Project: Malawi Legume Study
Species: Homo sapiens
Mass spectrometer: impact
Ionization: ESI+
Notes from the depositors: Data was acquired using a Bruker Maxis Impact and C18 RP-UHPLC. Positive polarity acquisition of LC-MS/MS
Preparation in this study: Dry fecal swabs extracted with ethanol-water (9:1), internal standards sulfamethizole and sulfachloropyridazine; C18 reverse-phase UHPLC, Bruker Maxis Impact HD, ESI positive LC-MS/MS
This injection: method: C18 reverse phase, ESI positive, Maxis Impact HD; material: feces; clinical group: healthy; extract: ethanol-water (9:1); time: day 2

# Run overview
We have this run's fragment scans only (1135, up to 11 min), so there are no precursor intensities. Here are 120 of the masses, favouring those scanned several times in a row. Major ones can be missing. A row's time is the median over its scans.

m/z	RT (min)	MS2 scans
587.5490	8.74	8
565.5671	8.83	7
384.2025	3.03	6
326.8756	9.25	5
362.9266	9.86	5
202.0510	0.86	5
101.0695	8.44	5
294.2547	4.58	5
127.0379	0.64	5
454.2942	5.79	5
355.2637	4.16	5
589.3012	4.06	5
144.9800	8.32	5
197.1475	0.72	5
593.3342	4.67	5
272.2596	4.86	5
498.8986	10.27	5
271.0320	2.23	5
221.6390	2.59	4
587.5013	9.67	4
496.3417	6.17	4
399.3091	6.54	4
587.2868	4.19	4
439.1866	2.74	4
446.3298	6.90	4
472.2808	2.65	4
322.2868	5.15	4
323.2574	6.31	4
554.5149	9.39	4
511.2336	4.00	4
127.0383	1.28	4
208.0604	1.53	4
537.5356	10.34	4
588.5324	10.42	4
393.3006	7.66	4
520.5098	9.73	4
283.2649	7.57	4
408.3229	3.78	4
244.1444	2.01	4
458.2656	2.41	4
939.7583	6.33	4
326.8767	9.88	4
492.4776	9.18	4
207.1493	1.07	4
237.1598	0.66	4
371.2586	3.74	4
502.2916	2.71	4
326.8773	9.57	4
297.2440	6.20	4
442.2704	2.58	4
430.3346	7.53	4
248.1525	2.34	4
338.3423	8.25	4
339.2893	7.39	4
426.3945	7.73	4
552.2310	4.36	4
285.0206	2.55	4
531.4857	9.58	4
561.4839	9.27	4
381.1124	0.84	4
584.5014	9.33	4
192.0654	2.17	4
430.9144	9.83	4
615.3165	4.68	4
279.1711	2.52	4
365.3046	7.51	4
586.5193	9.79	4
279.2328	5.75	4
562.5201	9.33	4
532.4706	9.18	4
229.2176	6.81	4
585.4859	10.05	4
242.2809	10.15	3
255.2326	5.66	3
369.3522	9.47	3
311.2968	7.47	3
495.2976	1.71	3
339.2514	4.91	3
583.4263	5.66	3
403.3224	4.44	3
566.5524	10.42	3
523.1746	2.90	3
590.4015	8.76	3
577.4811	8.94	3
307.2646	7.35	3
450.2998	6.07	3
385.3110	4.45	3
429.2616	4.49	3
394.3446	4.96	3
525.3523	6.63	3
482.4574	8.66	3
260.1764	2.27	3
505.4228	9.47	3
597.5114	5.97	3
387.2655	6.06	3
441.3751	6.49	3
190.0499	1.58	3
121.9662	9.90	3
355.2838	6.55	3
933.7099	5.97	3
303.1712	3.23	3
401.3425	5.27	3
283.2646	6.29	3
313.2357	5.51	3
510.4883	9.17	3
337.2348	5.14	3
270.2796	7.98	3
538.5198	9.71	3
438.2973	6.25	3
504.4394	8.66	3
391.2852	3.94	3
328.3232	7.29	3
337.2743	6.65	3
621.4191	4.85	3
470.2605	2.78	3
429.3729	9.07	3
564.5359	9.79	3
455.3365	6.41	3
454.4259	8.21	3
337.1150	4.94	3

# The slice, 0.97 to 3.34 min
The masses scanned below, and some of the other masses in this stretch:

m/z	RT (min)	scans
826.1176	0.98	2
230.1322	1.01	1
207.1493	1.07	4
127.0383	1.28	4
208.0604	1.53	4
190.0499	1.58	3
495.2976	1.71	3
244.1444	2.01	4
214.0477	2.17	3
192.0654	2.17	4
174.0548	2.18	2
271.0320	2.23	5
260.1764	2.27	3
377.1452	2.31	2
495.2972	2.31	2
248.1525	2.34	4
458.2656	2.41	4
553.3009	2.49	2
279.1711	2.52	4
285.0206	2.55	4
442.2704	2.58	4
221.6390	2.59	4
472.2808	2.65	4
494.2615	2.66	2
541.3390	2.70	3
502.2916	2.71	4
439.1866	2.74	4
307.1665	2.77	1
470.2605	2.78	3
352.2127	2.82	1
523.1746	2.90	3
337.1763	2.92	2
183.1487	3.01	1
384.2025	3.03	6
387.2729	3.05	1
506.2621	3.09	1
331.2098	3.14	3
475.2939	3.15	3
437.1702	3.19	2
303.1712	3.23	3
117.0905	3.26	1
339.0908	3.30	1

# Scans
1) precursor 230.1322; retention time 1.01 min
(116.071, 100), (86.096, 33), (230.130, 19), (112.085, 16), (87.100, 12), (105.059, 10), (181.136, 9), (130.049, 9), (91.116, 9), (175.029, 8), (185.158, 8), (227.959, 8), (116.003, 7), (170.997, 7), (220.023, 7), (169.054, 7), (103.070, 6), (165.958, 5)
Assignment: Fragments with one fitting formula: 86.096 C5H12N+.

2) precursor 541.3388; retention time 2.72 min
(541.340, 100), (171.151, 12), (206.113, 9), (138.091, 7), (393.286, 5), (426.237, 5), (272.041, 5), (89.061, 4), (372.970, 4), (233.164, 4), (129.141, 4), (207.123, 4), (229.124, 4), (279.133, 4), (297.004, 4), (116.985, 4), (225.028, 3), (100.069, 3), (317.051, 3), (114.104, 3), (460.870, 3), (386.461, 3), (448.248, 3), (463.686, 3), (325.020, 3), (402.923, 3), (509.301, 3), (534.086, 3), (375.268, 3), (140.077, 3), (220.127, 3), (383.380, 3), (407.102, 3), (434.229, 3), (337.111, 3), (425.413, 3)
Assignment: Best ion formula, uncertain: C30H45N4O5+. A better scan would help confirm this.

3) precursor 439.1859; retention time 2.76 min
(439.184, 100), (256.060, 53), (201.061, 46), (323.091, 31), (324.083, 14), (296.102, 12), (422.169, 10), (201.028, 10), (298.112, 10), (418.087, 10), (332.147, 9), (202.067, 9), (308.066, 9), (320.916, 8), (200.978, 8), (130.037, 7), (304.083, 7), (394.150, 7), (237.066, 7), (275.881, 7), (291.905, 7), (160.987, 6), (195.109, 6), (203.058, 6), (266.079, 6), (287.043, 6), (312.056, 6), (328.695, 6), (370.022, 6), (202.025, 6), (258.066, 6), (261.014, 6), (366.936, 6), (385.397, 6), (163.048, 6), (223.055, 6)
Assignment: Best ion formula, uncertain: C24H27N2O6+. A better scan would help confirm this.
Fragment ions:
  m/z 439.184 precursor
  m/z 332.147 C18H22NO5+ loss of C6H5NO
  m/z 323.091 C19H15O5+ loss of C5H12N2O
  m/z 304.083 C15H14NO6+ loss of C9H13N
  m/z 256.060 C14H10NO4+ loss of C10H17NO2
  m/z 237.066 C14H9N2O2+

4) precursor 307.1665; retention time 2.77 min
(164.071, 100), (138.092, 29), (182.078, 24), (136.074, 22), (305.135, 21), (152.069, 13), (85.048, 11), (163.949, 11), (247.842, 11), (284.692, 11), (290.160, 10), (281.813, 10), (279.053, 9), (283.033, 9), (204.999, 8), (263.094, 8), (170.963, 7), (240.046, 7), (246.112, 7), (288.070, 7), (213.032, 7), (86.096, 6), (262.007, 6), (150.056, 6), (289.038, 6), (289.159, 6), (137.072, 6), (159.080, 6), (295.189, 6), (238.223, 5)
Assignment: Best ion formula, uncertain: C16H23N2O4+.
Fragment ions:
  m/z 246.112 C14H16NO3+ loss of C2H7NO
  m/z 164.071 C9H10NO2+ loss of C7H13NO2
  m/z 159.080 C11H11O+ loss of C5H12N2O3
  m/z 152.069 C8H10NO2+ loss of C8H13NO2
  m/z 150.056 C8H8NO2+ loss of C8H15NO2
  m/z 138.092 C8H12NO+ loss of C8H11NO3
  m/z 137.072 C7H9N2O+ loss of C9H14O3
  m/z 86.096 C5H12N+

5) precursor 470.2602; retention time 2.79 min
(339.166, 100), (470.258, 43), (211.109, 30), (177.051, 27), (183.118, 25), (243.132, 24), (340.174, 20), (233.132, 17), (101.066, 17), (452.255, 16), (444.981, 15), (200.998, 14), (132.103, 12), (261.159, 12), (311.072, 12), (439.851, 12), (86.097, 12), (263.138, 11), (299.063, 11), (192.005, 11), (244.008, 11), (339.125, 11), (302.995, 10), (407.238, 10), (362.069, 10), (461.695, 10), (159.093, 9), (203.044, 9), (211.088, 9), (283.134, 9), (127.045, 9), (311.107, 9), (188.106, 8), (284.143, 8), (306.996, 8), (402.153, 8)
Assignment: Best ion formula, uncertain: C21H36N5O7+. A better scan would help confirm this.
Fragment ions:
  m/z 470.258 precursor
  m/z 452.255 C21H34N5O6+ loss of H2O
  m/z 339.166 C15H23N4O5+ loss of C6H13NO2
  m/z 299.063 C10H11N4O7+ loss of C11H25N
  m/z 284.143 C9H22N3O7+ loss of C12H14N2
  m/z 283.134 C18H19O3+
  m/z 263.138 C14H19N2O3+
  m/z 261.159 C15H21N2O2+
  m/z 233.132 C18H17+
  m/z 211.109 C10H15N2O3+
  m/z 211.088 C13H11N2O+
  m/z 203.044 C10H7N2O3+
  m/z 188.106 C12H14NO+
  m/z 183.118 C14H15+
  m/z 177.051 C5H9N2O5+
  m/z 132.103 C6H14NO2+
  m/z 86.097 C5H12N+

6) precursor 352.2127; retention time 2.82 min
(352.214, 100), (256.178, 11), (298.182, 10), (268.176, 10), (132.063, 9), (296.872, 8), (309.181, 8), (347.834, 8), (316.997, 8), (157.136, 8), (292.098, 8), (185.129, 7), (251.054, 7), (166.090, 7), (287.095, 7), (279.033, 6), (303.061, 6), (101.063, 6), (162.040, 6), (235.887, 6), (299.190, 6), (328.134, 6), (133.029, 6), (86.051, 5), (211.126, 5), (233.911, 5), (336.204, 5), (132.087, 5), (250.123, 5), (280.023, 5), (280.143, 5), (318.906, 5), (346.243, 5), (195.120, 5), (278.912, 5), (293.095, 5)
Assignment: Best ion formula, uncertain: C19H30NO5+. A better scan would help confirm this.

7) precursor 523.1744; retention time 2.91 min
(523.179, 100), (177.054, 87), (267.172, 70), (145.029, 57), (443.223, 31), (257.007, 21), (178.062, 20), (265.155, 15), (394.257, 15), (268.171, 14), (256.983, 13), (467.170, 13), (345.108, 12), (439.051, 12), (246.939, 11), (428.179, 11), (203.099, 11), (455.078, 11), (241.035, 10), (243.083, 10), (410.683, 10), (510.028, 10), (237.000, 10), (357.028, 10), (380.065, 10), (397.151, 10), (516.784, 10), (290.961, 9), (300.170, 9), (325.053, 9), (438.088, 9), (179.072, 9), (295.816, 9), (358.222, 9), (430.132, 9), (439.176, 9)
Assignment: Ion C24H31N2O9S+, likely [M+H]+ of C24H30N2O9S; structure open. Class: Cinnamic acids and derivatives. A better scan would help confirm this.
Fragment ions:
  m/z 523.179 precursor
  m/z 467.170 C23H31O8S+ loss of CN2O
  m/z 439.176 C22H31O7S+ loss of C2N2O2
  m/z 430.132 C22H24NO6S+ loss of C2H7NO3
  m/z 357.028 C14H13O9S+ loss of C10H18N2
  m/z 325.053 C14H13O9+ loss of C10H18N2S
  m/z 265.155 C14H21N2O3+
  m/z 179.072 C10H11O3+
  m/z 177.054 C10H9O3+
  m/z 145.029 C9H5O2+
Chance of each structure for C24H30N2O9S [M+H]+:
  COc1cc(CCC(=O)NCCCCNC(=O)C=Cc2ccc(OS(=O)(=O)O)c(OC)c2)ccc1O (in silico) (15%)
  something else (85%)

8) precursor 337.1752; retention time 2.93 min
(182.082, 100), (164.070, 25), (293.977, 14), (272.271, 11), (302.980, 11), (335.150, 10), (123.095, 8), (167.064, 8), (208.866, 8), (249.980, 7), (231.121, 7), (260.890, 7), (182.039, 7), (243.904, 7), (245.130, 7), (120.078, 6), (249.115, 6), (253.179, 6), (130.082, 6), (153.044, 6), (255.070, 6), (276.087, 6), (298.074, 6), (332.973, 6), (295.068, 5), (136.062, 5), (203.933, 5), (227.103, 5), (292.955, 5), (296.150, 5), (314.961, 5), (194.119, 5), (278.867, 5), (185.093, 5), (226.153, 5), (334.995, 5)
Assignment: Ion C17H25N2O5+, likely [M+H]+ of C17H24N2O5; structure open. A better scan would help confirm this.
Fragment ions:
  m/z 296.150 C15H22NO5+ loss of C2H3N
  m/z 253.179 C15H25O3+ loss of C2N2O2
  m/z 245.130 C14H17N2O2+ loss of C3H8O3
  m/z 231.121 C11H19O5+ loss of C6H6N2
  m/z 227.103 C10H15N2O4+ loss of C7H10O
  m/z 194.119 C11H16NO2+ loss of C6H9NO3
  m/z 185.093 C8H13N2O3+ loss of C9H12O2
  m/z 182.082 C9H12NO3+ loss of C8H13NO2
  m/z 164.070 C9H10NO2+ loss of C8H15NO3
  m/z 136.062 C4H10NO4+

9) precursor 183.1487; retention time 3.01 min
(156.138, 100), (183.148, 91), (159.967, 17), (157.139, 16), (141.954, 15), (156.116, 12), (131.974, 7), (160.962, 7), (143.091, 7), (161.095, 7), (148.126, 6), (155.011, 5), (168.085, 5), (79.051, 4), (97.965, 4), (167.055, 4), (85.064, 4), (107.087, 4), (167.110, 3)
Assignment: Ion C10H19N2O+, likely [M+H]+ of C10H18N2O; structure open.
Fragment ions:
  m/z 183.148 precursor
  m/z 156.138 C9H18NO+ loss of HCN
  m/z 107.087 C8H11+ loss of C2H8N2O
  m/z 85.064 C5H9O+ loss of C5H10N2

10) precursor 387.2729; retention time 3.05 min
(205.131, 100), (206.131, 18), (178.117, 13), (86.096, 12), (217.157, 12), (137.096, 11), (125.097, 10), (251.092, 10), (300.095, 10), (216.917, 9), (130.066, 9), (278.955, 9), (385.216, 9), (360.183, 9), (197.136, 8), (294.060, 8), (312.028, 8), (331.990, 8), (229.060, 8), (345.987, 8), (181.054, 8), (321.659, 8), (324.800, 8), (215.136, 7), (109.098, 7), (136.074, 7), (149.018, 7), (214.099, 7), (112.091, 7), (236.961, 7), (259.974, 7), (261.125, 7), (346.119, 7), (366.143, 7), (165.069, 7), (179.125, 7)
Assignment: Elutes with scan 9, and the two masses fit one molecule, C10H18N2O, as [M+H]+ there and [2M+Na]+ here. The ion is then C20H36N4NaO2+.
Fragment ions:
  m/z 217.157 C13H22NaO+ loss of C7H14N4O
  m/z 205.131 C10H18N2NaO+ loss of C10H18N2O
  m/z 197.136 C7H18N4NaO+ loss of C13H18O
  m/z 137.096 C9H13O+
  m/z 136.074 C6H11NNaO+
  m/z 130.066 C9H8N+
  m/z 125.097 C8H13O+
  m/z 86.096 C5H12N+

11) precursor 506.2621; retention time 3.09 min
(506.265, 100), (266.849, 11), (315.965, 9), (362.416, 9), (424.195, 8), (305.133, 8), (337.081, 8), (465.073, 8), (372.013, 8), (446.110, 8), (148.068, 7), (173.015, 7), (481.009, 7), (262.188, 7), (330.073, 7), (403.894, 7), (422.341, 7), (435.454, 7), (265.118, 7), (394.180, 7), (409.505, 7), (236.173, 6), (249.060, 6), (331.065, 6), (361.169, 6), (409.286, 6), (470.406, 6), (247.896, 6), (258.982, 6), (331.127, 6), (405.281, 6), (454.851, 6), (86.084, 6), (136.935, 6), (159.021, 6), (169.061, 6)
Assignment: Best ion formula, uncertain: C27H37N3NaO5+. This ion alone may not settle the call.

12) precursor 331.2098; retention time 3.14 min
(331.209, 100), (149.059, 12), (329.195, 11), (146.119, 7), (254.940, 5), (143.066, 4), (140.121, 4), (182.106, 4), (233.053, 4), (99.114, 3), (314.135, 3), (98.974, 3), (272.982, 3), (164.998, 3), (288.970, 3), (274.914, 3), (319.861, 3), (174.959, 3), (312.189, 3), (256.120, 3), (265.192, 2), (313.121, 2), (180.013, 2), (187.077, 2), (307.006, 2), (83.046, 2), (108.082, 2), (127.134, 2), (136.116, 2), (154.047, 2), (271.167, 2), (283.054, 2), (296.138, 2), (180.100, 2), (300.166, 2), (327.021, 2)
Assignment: Losses from the precursor: CH5N to 300.166. Fragments with one fitting formula: 108.082 C7H10N+.

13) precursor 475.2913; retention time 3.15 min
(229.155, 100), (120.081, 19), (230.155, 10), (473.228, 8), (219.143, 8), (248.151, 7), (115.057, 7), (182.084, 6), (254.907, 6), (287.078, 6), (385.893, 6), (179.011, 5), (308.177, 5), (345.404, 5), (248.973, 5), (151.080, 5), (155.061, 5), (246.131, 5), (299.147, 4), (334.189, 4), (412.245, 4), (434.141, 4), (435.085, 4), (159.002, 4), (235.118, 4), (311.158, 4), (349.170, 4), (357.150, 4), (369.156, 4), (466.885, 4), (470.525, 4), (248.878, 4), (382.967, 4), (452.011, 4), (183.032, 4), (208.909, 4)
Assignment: Best ion formula, uncertain: C25H39N4O5+. A better scan would help confirm this.
Fragment ions:
  m/z 311.158 C15H23N2O5+ loss of C10H16N2
  m/z 248.151 C11H22NO5+
  m/z 235.118 C11H15N4O2+
  m/z 229.155 C11H21N2O3+
  m/z 219.143 C8H19N4O3+
  m/z 159.002 C4H3N2O5+
  m/z 155.061 C10H7N2+
  m/z 120.081 C8H10N+

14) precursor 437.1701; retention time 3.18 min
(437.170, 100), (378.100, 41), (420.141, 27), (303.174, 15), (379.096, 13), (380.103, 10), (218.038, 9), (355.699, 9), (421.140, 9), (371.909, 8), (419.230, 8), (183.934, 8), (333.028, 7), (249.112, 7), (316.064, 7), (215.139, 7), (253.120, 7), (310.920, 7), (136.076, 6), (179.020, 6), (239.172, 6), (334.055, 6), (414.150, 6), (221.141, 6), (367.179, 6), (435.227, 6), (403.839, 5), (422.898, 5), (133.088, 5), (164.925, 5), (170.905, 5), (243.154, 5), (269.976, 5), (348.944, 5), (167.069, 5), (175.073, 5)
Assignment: Best ion formula, uncertain: C24H25N2O6+. A better scan would help confirm this.

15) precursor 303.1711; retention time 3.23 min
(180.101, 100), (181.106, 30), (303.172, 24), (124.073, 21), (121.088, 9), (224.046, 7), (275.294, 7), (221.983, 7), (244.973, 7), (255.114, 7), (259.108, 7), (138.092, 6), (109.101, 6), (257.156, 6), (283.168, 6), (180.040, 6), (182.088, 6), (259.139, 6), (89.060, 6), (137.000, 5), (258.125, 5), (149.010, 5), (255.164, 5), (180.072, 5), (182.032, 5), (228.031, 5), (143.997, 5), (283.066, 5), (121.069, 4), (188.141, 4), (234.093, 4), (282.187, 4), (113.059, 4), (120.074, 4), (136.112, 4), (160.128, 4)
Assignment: Best ion formula, uncertain: C17H23N2O3+.
Fragment ions:
  m/z 303.172 precursor
  m/z 259.108 C14H15N2O3+ loss of C3H8
  m/z 255.114 C15H15N2O2+
  m/z 180.101 C10H14NO2+ loss of C7H9NO
  m/z 138.092 C8H12NO+ loss of C9H11NO2
  m/z 136.112 C9H14N+ loss of C8H9NO3
  m/z 113.059 C6H9O2+ loss of C11H14N2O
  m/z 109.101 C8H13+ loss of C9H10N2O3

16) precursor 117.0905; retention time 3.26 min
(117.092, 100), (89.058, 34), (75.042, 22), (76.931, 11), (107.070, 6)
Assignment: Ion C6H13O2+, likely [M+H]+ of C6H12O2; structure open.

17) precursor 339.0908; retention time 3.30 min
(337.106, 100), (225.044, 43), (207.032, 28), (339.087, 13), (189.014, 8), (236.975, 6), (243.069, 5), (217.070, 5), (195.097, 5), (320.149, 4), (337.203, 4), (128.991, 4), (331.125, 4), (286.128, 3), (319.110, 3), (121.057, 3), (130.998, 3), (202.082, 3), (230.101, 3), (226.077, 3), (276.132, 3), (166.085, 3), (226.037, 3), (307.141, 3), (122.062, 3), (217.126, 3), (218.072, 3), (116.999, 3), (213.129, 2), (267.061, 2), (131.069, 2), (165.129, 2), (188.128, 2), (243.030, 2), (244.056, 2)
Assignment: Reads as siloxane background ion.

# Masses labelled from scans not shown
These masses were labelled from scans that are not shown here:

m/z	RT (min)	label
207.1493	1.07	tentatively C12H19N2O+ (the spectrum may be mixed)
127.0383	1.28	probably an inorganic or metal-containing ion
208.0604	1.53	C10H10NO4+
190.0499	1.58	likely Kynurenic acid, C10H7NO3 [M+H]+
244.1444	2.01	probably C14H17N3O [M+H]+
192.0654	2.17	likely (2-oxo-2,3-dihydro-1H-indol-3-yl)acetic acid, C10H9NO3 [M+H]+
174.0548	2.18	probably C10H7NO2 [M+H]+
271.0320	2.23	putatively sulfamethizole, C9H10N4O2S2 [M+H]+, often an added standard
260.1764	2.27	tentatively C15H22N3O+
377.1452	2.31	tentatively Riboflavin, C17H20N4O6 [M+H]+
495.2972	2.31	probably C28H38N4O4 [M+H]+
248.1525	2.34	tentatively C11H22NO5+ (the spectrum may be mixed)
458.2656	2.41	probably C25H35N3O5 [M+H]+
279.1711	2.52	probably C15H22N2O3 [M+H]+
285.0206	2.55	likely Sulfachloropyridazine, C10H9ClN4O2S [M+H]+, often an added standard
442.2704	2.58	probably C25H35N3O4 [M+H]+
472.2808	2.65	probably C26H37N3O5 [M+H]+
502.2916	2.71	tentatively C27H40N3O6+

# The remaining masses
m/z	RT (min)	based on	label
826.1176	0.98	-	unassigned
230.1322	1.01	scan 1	unassigned
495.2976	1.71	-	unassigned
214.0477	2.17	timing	probably [M+Na]+ of the molecule that gives 192.0654 (likely (2-oxo-2,3-dihydro-1H-indol-3-yl)acetic acid)
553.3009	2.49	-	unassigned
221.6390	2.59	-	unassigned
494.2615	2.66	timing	probably [M+Na]+ of the molecule that gives 472.2808 (C26H37N3O5)
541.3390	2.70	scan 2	tentatively C30H45N4O5+
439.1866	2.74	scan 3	tentatively C24H27N2O6+
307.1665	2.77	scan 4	tentatively C16H23N2O4+
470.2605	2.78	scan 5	tentatively C21H36N5O7+
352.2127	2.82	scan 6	tentatively C19H30NO5+
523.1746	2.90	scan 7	probably C24H30N2O9S [M+H]+
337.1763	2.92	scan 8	probably C17H24N2O5 [M+H]+
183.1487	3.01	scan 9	probably C10H18N2O [M+H]+
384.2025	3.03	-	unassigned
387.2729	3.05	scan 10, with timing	probably [2M+Na]+ of the molecule that gives 183.1487 (C10H18N2O)
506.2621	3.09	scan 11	tentatively C27H37N3NaO5+
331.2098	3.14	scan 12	unassigned
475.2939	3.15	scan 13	tentatively C25H39N4O5+
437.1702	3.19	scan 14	tentatively C24H25N2O6+
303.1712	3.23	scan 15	tentatively C17H23N2O3+
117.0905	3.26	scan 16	probably C6H12O2 [M+H]+
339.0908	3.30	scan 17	probably a siloxane background ion

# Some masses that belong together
- At 2.17 min, 2 masses probably come from one molecule, likely (2-oxo-2,3-dihydro-1H-indol-3-yl)acetic acid (C10H9NO3): 192.0654 [M+H]+ and 214.0477 [M+Na]+.
- At 2.65 min, 2 masses probably come from one molecule, C26H37N3O5: 472.2808 [M+H]+ and 494.2615 [M+Na]+.
- At 3.01 min, 2 masses probably come from one molecule, C10H18N2O: 183.1487 [M+H]+ and 387.2729 [2M+Na]+.